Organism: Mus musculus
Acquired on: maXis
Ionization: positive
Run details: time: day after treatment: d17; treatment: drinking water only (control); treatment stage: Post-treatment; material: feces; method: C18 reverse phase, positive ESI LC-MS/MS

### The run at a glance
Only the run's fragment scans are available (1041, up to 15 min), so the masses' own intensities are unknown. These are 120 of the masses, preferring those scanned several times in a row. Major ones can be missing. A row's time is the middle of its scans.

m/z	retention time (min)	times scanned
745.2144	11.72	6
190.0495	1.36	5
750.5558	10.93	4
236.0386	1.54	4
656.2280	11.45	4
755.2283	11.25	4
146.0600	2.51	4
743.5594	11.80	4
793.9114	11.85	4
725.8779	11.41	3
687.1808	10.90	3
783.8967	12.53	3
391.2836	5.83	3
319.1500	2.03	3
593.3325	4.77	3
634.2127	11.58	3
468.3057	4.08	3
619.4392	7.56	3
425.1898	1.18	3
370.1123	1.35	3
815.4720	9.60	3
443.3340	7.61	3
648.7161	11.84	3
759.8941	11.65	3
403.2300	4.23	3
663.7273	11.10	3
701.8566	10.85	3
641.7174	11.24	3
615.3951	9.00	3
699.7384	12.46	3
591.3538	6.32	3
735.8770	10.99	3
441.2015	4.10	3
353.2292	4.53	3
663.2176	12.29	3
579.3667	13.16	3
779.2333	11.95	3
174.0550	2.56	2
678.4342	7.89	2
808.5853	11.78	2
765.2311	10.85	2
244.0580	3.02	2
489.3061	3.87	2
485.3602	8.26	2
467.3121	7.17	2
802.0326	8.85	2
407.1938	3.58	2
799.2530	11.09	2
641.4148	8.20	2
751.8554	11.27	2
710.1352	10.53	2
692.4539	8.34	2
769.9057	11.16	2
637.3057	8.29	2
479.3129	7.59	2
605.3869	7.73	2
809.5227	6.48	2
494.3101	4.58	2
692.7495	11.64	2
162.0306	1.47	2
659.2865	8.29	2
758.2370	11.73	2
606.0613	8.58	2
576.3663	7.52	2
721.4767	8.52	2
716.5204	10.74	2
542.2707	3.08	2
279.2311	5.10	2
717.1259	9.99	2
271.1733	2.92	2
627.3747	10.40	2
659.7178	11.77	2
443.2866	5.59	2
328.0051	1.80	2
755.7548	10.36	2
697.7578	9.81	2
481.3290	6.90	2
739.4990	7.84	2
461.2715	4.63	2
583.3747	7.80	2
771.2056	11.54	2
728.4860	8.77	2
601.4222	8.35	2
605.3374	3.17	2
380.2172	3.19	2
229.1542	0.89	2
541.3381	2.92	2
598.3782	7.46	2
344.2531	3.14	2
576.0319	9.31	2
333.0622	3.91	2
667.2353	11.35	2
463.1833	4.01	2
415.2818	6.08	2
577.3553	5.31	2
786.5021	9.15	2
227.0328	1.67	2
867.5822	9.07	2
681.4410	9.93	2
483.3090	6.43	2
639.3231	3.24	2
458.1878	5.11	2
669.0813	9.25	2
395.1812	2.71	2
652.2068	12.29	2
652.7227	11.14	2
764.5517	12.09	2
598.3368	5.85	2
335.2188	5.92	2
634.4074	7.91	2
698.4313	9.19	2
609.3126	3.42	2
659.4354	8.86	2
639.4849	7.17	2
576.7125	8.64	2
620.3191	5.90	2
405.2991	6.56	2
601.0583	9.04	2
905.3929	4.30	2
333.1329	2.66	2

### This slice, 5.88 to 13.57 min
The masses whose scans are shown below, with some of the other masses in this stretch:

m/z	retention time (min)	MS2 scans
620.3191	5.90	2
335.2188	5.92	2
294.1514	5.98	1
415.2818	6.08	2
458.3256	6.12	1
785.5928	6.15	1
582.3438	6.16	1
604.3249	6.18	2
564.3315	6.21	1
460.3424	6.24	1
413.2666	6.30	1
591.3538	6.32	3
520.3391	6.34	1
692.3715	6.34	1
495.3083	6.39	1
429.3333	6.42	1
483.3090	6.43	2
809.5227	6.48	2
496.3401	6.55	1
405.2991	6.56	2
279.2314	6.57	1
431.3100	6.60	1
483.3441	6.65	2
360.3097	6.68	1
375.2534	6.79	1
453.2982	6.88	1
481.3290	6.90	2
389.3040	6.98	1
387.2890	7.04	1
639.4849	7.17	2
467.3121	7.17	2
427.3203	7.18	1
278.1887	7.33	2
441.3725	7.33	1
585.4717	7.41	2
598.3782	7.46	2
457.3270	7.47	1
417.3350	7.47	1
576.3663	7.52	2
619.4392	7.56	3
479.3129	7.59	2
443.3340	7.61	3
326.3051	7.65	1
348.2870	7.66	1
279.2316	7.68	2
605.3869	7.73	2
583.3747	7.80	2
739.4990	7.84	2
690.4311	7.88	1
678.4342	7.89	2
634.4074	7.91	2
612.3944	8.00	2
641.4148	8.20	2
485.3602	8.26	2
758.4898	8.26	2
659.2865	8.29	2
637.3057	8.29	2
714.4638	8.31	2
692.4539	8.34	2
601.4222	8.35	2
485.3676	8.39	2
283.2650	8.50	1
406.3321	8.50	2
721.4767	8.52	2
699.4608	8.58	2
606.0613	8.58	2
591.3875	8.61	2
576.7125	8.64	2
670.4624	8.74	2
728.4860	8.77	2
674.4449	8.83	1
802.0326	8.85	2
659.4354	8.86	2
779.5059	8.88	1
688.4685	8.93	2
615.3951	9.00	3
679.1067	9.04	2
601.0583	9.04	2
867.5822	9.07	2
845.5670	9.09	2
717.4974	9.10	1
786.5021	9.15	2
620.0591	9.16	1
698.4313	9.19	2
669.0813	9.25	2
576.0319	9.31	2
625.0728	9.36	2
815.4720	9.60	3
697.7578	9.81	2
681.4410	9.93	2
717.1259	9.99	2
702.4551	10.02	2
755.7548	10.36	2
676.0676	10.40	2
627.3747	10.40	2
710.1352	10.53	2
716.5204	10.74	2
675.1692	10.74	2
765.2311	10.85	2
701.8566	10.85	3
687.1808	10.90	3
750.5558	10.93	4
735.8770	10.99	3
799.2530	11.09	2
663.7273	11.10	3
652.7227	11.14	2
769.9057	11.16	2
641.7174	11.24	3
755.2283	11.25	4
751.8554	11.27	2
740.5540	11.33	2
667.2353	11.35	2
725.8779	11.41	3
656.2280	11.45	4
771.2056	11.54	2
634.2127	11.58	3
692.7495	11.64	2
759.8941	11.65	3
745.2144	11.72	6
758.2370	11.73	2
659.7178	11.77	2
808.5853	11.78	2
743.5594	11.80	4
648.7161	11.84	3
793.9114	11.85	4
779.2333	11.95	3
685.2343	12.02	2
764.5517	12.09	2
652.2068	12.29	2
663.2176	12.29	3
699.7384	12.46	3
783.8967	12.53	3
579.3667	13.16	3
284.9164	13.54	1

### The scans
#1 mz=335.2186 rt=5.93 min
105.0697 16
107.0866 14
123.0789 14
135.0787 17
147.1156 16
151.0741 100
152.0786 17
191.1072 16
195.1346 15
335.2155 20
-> Tentative composition C18H32NaO4+. The call may need more than this one scan.
Peak formulas, by exact mass:
m/z 105.0697 C8H9+
m/z 107.0866 C8H11+
m/z 123.0789 C6H12NaO+
m/z 135.0787 C7H12NaO+
m/z 195.1346 C10H20NaO2+
m/z 335.2155 precursor

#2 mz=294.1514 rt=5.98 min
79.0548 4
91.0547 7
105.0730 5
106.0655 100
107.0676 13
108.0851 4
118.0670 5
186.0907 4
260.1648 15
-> Likely formula C16H23NO2S ([M+H]+, ion C16H24NO2S+). A better scan would help confirm this.
Peak formulas, by exact mass:
m/z 79.0548 C6H7+
m/z 91.0547 C7H7+
m/z 105.0730 C5H13S+
m/z 106.0655 C7H8N+
m/z 186.0907 C12H12NO+
m/z 260.1648 C16H22NO2+

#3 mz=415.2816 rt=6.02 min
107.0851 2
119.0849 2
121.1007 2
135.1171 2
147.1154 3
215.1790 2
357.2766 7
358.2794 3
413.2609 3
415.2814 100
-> Deoxycholic acid, CC(CCC(=O)O)C1CCC2C3CCC4CC(O)CCC4(C)C3CC(O)C12C or a close isomer (C24H40O4, [M+Na]+). Class: Steroids and steroid derivatives.
Possible structures for C24H40O4 [M+Na]+ (probability):
Deoxycholic acid, CC(CCC(=O)O)C1CCC2C3CCC4CC(O)CCC4(C)C3CC(O)C12C, p=0.44
CC(CCC(=O)O)C1CCC2C3CCC4CC(O)CCC4(C)C3C(O)CC12C, p=0.06
ChenoDeoxyCholic acid, CC(CCC(=O)O)C1CCC2C3C(O)CC4CC(O)CCC4(C)C3CCC12C, p=0.05
CC(CCC(=O)O)C1CC(O)C2C3CCC4CC(O)CCC4(C)C3CCC12C, p=0.03
Avideoxycholic acid, CC(CCC(=O)O)C1C(O)CC2C3CCC4CC(O)CCC4(C)C3CCC21C, p=0.03
not listed, p=0.39
Peak formulas, by exact mass:
m/z 107.0851 C8H11+
m/z 119.0849 C9H11+
m/z 121.1007 C9H13+
m/z 135.1171 C10H15+
m/z 215.1790 C16H23+
m/z 415.2814 precursor

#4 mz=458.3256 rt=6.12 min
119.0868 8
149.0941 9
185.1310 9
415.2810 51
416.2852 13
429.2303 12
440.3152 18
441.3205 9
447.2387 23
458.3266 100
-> Ion formula C28H44NO4+; adduct and structure open. A better scan would help confirm this.

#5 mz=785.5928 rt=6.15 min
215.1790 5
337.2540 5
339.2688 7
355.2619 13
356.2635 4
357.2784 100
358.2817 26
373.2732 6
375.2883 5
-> Appears at about the same time as scan 3, and the two masses fit one molecule, C24H40O4, as [M+Na]+ there and [2M+H]+ here. So this ion is probably C48H81O8+.
Peak formulas, by exact mass:
m/z 215.1790 C16H23+
m/z 337.2540 C24H33O+
m/z 339.2688 C24H35O+
m/z 355.2619 C24H35O2+
m/z 357.2784 C24H37O2+
m/z 373.2732 C24H37O3+
m/z 375.2883 C24H39O3+

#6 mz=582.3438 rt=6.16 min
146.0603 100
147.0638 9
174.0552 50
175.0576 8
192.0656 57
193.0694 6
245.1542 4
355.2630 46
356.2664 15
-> Likely formula C34H47NO7 ([M+H]+, ion C34H48NO7+). Class: Steroids and steroid derivatives. A better scan would help confirm this.
Possible structures for C34H47NO7 [M+H]+ (probability):
CC(CCC(=O)O)C1CCC2C3C(O)CC4CC(OC(=O)CC5C(=O)Nc6ccccc65)CCC4(C)C3CC(O)C12C (in silico), p=0.15
not listed, p=0.85
Peak formulas, by exact mass:
m/z 146.0603 C9H8NO+
m/z 174.0552 C10H8NO2+
m/z 192.0656 C10H10NO3+
m/z 245.1542 C16H21O2+
m/z 355.2630 C24H35O2+

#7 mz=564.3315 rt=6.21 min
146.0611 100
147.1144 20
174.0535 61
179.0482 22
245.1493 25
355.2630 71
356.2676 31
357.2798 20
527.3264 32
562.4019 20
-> Tentative composition C34H46NO6+. Another ion of the same compound would help confirm this.

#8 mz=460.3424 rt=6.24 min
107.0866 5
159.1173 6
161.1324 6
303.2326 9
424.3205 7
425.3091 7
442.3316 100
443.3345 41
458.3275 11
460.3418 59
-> Likely formula C28H45NO4 ([M+H]+, ion C28H46NO4+).
Peak formulas, by exact mass:
m/z 107.0866 C8H11+
m/z 159.1173 C12H15+
m/z 161.1324 C12H17+
m/z 303.2326 C20H31O2+
m/z 424.3205 C28H42NO2+
m/z 442.3316 C28H44NO3+
m/z 460.3418 precursor

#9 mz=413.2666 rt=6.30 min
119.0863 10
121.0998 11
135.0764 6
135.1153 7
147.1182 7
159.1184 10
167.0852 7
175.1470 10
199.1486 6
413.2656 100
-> Tentative composition C24H38NaO4+.

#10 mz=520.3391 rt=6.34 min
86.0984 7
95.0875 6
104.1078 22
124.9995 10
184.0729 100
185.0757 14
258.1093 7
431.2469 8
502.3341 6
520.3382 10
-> Level 3: LPC 18:2 | C26H50NO7P | [M+H]+.
Peak formulas, by exact mass:
m/z 104.1078 C5H14NO+
m/z 124.9995 C2H6O4P+
m/z 184.0729 C5H15NO4P+
m/z 258.1093 C8H21NO6P+
m/z 520.3382 precursor

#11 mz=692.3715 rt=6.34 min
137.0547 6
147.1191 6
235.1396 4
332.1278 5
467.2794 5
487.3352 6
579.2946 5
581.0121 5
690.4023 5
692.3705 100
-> Formula only (level 4): C40H46FN7O3, [M+H]+.
Peak formulas, by exact mass:
m/z 147.1191 C8H16FO+
m/z 579.2946 C39H36FN4+
m/z 692.3705 precursor

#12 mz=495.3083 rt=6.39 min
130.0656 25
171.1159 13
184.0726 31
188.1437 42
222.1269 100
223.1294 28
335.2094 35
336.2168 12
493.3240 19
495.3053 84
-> Small ions: 130.0656 C9H8N+. Formula: undetermined. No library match.

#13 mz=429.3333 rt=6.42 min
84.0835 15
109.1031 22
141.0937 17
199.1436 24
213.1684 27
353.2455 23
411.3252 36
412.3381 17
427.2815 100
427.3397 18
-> Tentative composition C28H45O3+. A better scan would help confirm this. Much of the strong signal is not assigned to this ion.

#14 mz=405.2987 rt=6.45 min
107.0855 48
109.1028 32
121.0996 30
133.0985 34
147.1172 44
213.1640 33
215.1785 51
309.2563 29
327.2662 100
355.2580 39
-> Ion formula C25H41O4+; adduct and structure open. A better scan would help confirm this.

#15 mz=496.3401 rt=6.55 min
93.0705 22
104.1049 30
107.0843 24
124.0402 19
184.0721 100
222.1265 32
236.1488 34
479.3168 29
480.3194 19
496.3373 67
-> Tentative composition C24H51NO7P+.

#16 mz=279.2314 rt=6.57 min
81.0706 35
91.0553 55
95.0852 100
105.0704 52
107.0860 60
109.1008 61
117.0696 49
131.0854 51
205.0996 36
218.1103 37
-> Ion formula C18H31O2+; adduct and structure open.
Peak formulas, by exact mass:
m/z 81.0706 C6H9+
m/z 91.0553 C7H7+
m/z 95.0852 C7H11+
m/z 105.0704 C8H9+
m/z 107.0860 C8H11+
m/z 109.1008 C8H13+
m/z 117.0696 C9H9+
m/z 131.0854 C10H11+

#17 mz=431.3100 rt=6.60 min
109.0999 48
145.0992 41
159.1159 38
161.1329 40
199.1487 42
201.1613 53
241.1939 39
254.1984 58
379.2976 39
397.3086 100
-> Small ions: 161.1329 C12H17+. Formula candidates: C22H43N2O6+ 0.29. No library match.

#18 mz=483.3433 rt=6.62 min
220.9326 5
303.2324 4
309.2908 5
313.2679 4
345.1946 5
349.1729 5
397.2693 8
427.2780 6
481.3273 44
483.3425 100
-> Tentative composition C29H48NaO4+. A better scan would help confirm this.

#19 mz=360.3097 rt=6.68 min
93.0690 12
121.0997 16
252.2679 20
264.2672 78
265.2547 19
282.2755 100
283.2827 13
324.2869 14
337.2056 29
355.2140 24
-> Tentative composition C20H42NO4+.

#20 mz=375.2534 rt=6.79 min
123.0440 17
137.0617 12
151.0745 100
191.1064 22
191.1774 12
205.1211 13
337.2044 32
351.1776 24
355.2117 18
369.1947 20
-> Tentative composition C23H35O4+.
Peak formulas, by exact mass:
m/z 123.0440 C7H7O2+
m/z 151.0745 C9H11O2+
m/z 191.1064 C12H15O2+
m/z 205.1211 C13H17O2+

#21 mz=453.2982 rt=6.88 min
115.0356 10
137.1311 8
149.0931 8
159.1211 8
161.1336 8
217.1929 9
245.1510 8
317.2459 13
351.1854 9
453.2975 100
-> Tentative composition C29H41O4+. The call may need more than this one scan.

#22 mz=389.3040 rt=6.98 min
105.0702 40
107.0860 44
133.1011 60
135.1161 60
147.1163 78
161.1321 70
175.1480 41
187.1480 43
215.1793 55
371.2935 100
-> Ion formula C25H41O3+; adduct and structure open. Class: Steroids and steroid derivatives.
Possible structures for C25H42O4 [M+H-H2O]+ (probability):
Methyl Deoxycholate, COC(=O)CCC(C)C1CCC2C3CCC4CC(O)CCC4(C)C3CC(O)C12C, p=0.23
COC1CCC2(C)C(CCC3C2CC(O)C2(C)C(C(C)CCC(=O)O)CCC32)C1, p=0.03
not listed, p=0.74
Peak formulas, by exact mass:
m/z 105.0702 C8H9+
m/z 107.0860 C8H11+
m/z 133.1011 C10H13+
m/z 135.1161 C10H15+
m/z 147.1163 C11H15+
m/z 161.1321 C12H17+
m/z 175.1480 C13H19+
m/z 187.1480 C14H19+
m/z 215.1793 C16H23+
m/z 371.2935 C25H39O2+

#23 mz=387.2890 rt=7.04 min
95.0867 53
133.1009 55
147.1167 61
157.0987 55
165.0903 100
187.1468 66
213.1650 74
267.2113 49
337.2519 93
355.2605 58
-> Ion formula C25H39O3+; adduct and structure open. Class: Steroids and steroid derivatives.
Peak formulas, by exact mass:
m/z 95.0867 C7H11+
m/z 133.1009 C10H13+
m/z 147.1167 C11H15+
m/z 165.0903 C10H13O2+
m/z 187.1468 C14H19+
m/z 213.1650 C16H21+
m/z 267.2113 C20H27+
m/z 337.2519 C24H33O+
m/z 355.2605 C24H35O2+

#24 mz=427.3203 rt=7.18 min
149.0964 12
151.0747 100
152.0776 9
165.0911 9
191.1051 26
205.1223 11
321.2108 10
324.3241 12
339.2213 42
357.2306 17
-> Tentative composition C28H43O3+. Class: Prenol lipids.
Possible structures for C28H42O3 [M+H]+ (probability):
13'-Hydroxy-gamma-tocotrienol, CC(=CCCC(C)=CCCC(C)=CCCC1(C)CCc2cc(O)c(C)c(C)c2O1)CO, p=0.30
not listed, p=0.70
Peak formulas, by exact mass:
m/z 149.0964 C10H13O+
m/z 151.0747 C9H11O2+
m/z 165.0911 C10H13O2+
m/z 191.1051 C12H15O2+
m/z 205.1223 C13H17O2+

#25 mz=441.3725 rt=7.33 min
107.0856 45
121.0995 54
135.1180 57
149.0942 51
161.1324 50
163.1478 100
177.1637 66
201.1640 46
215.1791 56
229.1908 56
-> Ion formula C30H49O2+; adduct and structure open. Class: Prenol lipids.
Peak formulas, by exact mass:
m/z 107.0856 C8H11+
m/z 135.1180 C10H15+
m/z 161.1324 C12H17+
m/z 163.1478 C12H19+
m/z 177.1637 C13H21+
m/z 201.1640 C15H21+
m/z 215.1791 C16H23+

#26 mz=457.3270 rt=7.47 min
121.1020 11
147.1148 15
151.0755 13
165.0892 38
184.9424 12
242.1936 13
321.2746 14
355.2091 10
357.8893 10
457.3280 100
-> Small ions: 121.1020 C9H13+. Formula: undetermined. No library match.

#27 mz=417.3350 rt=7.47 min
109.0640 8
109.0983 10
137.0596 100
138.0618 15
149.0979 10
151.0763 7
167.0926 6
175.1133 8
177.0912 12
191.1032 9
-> Tentative composition C27H45O3+.
Peak formulas, by exact mass:
m/z 109.0640 C7H9O+
m/z 137.0596 C8H9O2+
m/z 151.0763 C9H11O2+
m/z 177.0912 C11H13O2+

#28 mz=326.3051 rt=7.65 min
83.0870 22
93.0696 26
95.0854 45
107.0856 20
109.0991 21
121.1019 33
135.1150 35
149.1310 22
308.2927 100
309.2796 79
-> A weak lead: NAE 18:1, C20H39NO2, [M+H]+.
Peak formulas, by exact mass:
m/z 93.0696 C7H9+
m/z 95.0854 C7H11+
m/z 107.0856 C8H11+
m/z 121.1019 C9H13+
m/z 308.2927 C20H38NO+
m/z 309.2796 C20H37O2+

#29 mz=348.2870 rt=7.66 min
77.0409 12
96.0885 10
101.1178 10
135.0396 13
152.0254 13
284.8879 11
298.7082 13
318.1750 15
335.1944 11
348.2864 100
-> Comes out with scan 28, and the two masses fit one molecule, C20H39NO2, as [M+H]+ there and [M+Na]+ here. So this ion is probably C20H39NNaO2+.

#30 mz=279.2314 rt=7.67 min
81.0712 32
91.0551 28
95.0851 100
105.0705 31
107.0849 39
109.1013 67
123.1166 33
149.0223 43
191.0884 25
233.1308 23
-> Ion formula C18H31O2+; adduct and structure open. Class: Fatty Acyls.
Peak formulas, by exact mass:
m/z 81.0712 C6H9+
m/z 91.0551 C7H7+
m/z 95.0851 C7H11+
m/z 105.0705 C8H9+
m/z 107.0849 C8H11+
m/z 109.1013 C8H13+
m/z 123.1166 C9H15+

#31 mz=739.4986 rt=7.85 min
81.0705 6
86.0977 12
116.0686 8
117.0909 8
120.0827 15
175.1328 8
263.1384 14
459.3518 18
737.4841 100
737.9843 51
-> Small ions: 86.0977 C5H12N+, 81.0705 C6H9+. Formula: undetermined. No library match.

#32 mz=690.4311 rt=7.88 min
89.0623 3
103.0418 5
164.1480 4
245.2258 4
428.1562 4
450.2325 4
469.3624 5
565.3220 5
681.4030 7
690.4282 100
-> Tentative composition C35H61N3NaO9+. Class: Peptidomimetics. A better scan would help confirm this.

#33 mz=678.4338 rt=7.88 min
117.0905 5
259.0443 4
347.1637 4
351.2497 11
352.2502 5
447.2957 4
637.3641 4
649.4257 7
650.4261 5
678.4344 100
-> Formula: undetermined. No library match.

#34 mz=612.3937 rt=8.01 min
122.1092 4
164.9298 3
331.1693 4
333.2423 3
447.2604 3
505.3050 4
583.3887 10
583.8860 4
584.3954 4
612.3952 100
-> Mass differences fit CO to 584.3954. Formula: undetermined. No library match.

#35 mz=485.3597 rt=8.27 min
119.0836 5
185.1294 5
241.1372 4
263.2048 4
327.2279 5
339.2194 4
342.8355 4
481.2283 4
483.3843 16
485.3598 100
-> Formula: undetermined. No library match.

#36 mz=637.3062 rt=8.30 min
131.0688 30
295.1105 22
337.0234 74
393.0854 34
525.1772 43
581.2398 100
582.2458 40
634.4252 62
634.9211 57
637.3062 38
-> Mass differences fit C4H8 to 581.2398. Formula: undetermined. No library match.

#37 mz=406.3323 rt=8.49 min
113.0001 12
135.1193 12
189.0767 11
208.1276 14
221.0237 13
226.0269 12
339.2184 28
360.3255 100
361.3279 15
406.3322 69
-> Ion formula C25H44NO3+; adduct and structure open.

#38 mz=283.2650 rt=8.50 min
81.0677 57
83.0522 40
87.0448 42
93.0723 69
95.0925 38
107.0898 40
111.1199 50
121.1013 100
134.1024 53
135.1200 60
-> Ion formula C18H35O2+; adduct and structure open. A better scan would help confirm this. Much of the strong signal is not assigned to this ion.

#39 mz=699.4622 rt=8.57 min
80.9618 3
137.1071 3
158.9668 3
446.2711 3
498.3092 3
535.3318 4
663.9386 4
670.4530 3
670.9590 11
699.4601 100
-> Small ions: 137.1071 C8H13N2+. Formula: undetermined. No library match.

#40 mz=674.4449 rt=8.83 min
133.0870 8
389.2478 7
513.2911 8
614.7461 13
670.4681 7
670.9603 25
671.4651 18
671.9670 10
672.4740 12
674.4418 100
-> Formula: undetermined. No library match.

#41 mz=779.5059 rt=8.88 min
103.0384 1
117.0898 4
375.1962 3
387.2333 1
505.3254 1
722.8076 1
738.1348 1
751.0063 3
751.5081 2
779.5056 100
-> Mass differences fit CO to 751.5081. Small ions: 103.0384 C4H7O3+. Formula: undetermined. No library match.

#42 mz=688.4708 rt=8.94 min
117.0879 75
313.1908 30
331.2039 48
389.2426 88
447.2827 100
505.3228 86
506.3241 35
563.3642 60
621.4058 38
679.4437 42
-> Formula: undetermined. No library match.

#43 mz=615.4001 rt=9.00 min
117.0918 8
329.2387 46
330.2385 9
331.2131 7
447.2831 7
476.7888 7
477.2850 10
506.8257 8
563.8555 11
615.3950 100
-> Small ions: 117.0918 C6H13O2+. Formula: undetermined. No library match.

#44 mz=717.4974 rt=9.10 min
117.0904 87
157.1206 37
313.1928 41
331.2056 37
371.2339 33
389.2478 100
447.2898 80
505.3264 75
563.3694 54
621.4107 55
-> Formula: undetermined. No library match.

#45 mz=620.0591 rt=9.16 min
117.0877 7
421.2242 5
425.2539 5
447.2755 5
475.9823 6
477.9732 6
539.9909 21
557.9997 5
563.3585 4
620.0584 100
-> Reads as inorganic or metal-containing ion. A better scan would help confirm this.

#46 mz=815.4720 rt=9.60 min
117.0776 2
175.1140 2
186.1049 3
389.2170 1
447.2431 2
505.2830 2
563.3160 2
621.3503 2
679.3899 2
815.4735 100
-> Formula: undetermined. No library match.

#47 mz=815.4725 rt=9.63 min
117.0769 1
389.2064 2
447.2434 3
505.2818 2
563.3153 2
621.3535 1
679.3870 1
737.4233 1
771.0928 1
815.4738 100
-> Mass differences fit C6H6 to 737.4233. Formula: undetermined. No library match.

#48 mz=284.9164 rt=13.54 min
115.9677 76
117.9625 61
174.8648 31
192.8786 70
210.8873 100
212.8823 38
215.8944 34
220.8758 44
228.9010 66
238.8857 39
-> Reads as inorganic or metal-containing ion. A better scan would help confirm this.

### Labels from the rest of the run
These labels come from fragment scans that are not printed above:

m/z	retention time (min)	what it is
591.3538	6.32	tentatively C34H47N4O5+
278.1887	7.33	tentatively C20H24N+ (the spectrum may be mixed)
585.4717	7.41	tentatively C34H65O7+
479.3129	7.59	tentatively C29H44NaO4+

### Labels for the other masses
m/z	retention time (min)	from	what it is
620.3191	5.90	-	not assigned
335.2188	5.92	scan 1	tentatively C18H32NaO4+
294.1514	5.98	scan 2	probably C16H23NO2S [M+H]+
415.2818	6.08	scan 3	Deoxycholic acid or an isomer, C24H40O4 [M+Na]+
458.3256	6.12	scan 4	probably C28H44NO4+
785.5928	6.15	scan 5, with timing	probably [2M+H]+ of the molecule that gives 415.2818 (Deoxycholic acid or an isomer)
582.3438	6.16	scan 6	probably C34H47NO7 [M+H]+
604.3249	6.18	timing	probably [M+Na]+ of the molecule that gives 582.3438 (C34H47NO7)
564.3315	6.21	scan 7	tentatively C34H46NO6+
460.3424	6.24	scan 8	probably C28H45NO4 [M+H]+
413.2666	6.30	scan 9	tentatively C24H38NaO4+
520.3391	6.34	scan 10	LPC 18:2, C26H50NO7P [M+H]+
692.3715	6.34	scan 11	probably C40H46FN7O3 [M+H]+
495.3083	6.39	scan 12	not assigned
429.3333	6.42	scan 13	tentatively C28H45O3+ (the spectrum may be mixed)
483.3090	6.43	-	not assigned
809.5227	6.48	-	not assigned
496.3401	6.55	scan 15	tentatively C24H51NO7P+
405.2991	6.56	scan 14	probably C25H41O4+
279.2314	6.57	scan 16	C18H31O2+
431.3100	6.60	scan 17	not assigned
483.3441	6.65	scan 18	tentatively C29H48NaO4+
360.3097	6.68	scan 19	tentatively C20H42NO4+
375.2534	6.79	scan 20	tentatively C23H35O4+
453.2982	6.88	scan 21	tentatively C29H41O4+
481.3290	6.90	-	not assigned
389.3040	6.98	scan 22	C25H41O3+
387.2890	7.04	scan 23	C25H39O3+
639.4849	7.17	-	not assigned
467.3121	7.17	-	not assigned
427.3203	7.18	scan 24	tentatively C28H43O3+
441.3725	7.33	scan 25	C30H49O2+
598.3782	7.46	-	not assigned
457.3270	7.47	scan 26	not assigned
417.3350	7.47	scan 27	tentatively C27H45O3+
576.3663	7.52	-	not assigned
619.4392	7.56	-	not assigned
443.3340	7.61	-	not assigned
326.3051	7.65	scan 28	tentatively NAE 18:1, C20H39NO2 [M+H]+
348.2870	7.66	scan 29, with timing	probably [M+Na]+ of the molecule that gives 326.3051 (tentatively NAE 18:1)
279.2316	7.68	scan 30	C18H31O2+
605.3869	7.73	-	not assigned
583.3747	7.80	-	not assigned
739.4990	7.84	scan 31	not assigned
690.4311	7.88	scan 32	tentatively C35H61N3NaO9+
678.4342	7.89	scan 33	not assigned
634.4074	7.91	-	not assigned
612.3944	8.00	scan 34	not assigned
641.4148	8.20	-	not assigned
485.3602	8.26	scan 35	not assigned
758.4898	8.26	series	likely an ethoxylated polymer, one of a series with steps of C2H4O
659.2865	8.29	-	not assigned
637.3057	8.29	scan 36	not assigned
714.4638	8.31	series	likely an ethoxylated polymer, one of a series with steps of C2H4O
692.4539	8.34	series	likely an ethoxylated polymer, one of a series with steps of C2H4O
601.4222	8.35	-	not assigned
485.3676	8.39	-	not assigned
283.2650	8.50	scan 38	probably C18H35O2+ (the spectrum may be mixed)
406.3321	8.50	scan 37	probably C25H44NO3+
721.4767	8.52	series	likely an ethoxylated polymer, one of a series with steps of C2H4O
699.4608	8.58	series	likely an ethoxylated polymer, one of a series with steps of C2H4O
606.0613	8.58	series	likely an ethoxylated polymer, one of a series with steps of C2H4O
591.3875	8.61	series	likely an ethoxylated polymer, one of a series with steps of C2H4O
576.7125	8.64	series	likely an ethoxylated polymer, one of a series with steps of C2H4O
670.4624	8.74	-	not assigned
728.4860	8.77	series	likely an ethoxylated polymer, one of a series with steps of C2H4O
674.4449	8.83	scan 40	not assigned
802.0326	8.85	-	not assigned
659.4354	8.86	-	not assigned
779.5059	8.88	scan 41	not assigned
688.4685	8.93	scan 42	not assigned
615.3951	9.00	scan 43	not assigned
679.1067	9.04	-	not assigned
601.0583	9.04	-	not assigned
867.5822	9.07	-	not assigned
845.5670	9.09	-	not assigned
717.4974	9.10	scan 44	not assigned
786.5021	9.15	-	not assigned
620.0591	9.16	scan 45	probably an inorganic or metal-containing ion
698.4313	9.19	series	likely an ethoxylated polymer, one of a series with steps of C2H4O
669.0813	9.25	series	likely an ethoxylated polymer, one of a series with steps of C2H4O
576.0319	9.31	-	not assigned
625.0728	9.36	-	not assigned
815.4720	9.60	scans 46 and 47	not assigned
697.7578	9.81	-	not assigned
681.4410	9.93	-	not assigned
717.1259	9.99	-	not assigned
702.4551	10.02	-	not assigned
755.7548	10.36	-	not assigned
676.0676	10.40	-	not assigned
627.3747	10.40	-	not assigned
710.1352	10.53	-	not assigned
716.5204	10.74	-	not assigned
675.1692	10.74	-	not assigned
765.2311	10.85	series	likely an ethoxylated polymer, one of a series with steps of C2H4O
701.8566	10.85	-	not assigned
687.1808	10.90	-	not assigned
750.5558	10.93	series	likely an ethoxylated polymer, one of a series with steps of C2H4O
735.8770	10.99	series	likely an ethoxylated polymer, one of a series with steps of C2H4O
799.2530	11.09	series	likely an ethoxylated polymer, one of a series with steps of C2H4O
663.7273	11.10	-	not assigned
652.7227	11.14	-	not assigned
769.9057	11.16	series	likely an ethoxylated polymer, one of a series with steps of C2H4O
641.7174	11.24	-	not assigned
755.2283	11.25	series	likely an ethoxylated polymer, one of a series with steps of C2H4O
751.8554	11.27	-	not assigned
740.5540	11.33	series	likely an ethoxylated polymer, one of a series with steps of C2H4O
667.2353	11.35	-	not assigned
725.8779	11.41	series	likely an ethoxylated polymer, one of a series with steps of C2H4O
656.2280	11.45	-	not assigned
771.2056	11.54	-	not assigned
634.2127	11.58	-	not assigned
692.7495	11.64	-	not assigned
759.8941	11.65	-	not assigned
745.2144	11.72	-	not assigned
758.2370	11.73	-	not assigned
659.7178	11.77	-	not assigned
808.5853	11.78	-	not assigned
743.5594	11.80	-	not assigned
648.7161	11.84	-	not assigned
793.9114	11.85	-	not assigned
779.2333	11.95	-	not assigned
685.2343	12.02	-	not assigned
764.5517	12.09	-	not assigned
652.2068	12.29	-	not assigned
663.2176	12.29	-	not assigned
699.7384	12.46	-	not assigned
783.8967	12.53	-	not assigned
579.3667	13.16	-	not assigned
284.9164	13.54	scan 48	probably an inorganic or metal-containing ion

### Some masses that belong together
- At 6.08 min, 2 masses probably come from one molecule, Deoxycholic acid or an isomer (C24H40O4): 415.2818 [M+Na]+ and 785.5928 [2M+H]+.
- At 6.16 min, 2 masses probably come from one molecule, C34H47NO7: 582.3438 [M+H]+ and 604.3249 [M+Na]+.
- At 7.65 min, 2 masses probably come from one molecule, tentatively NAE 18:1 (C20H39NO2): 326.3051 [M+H]+ and 348.2870 [M+Na]+.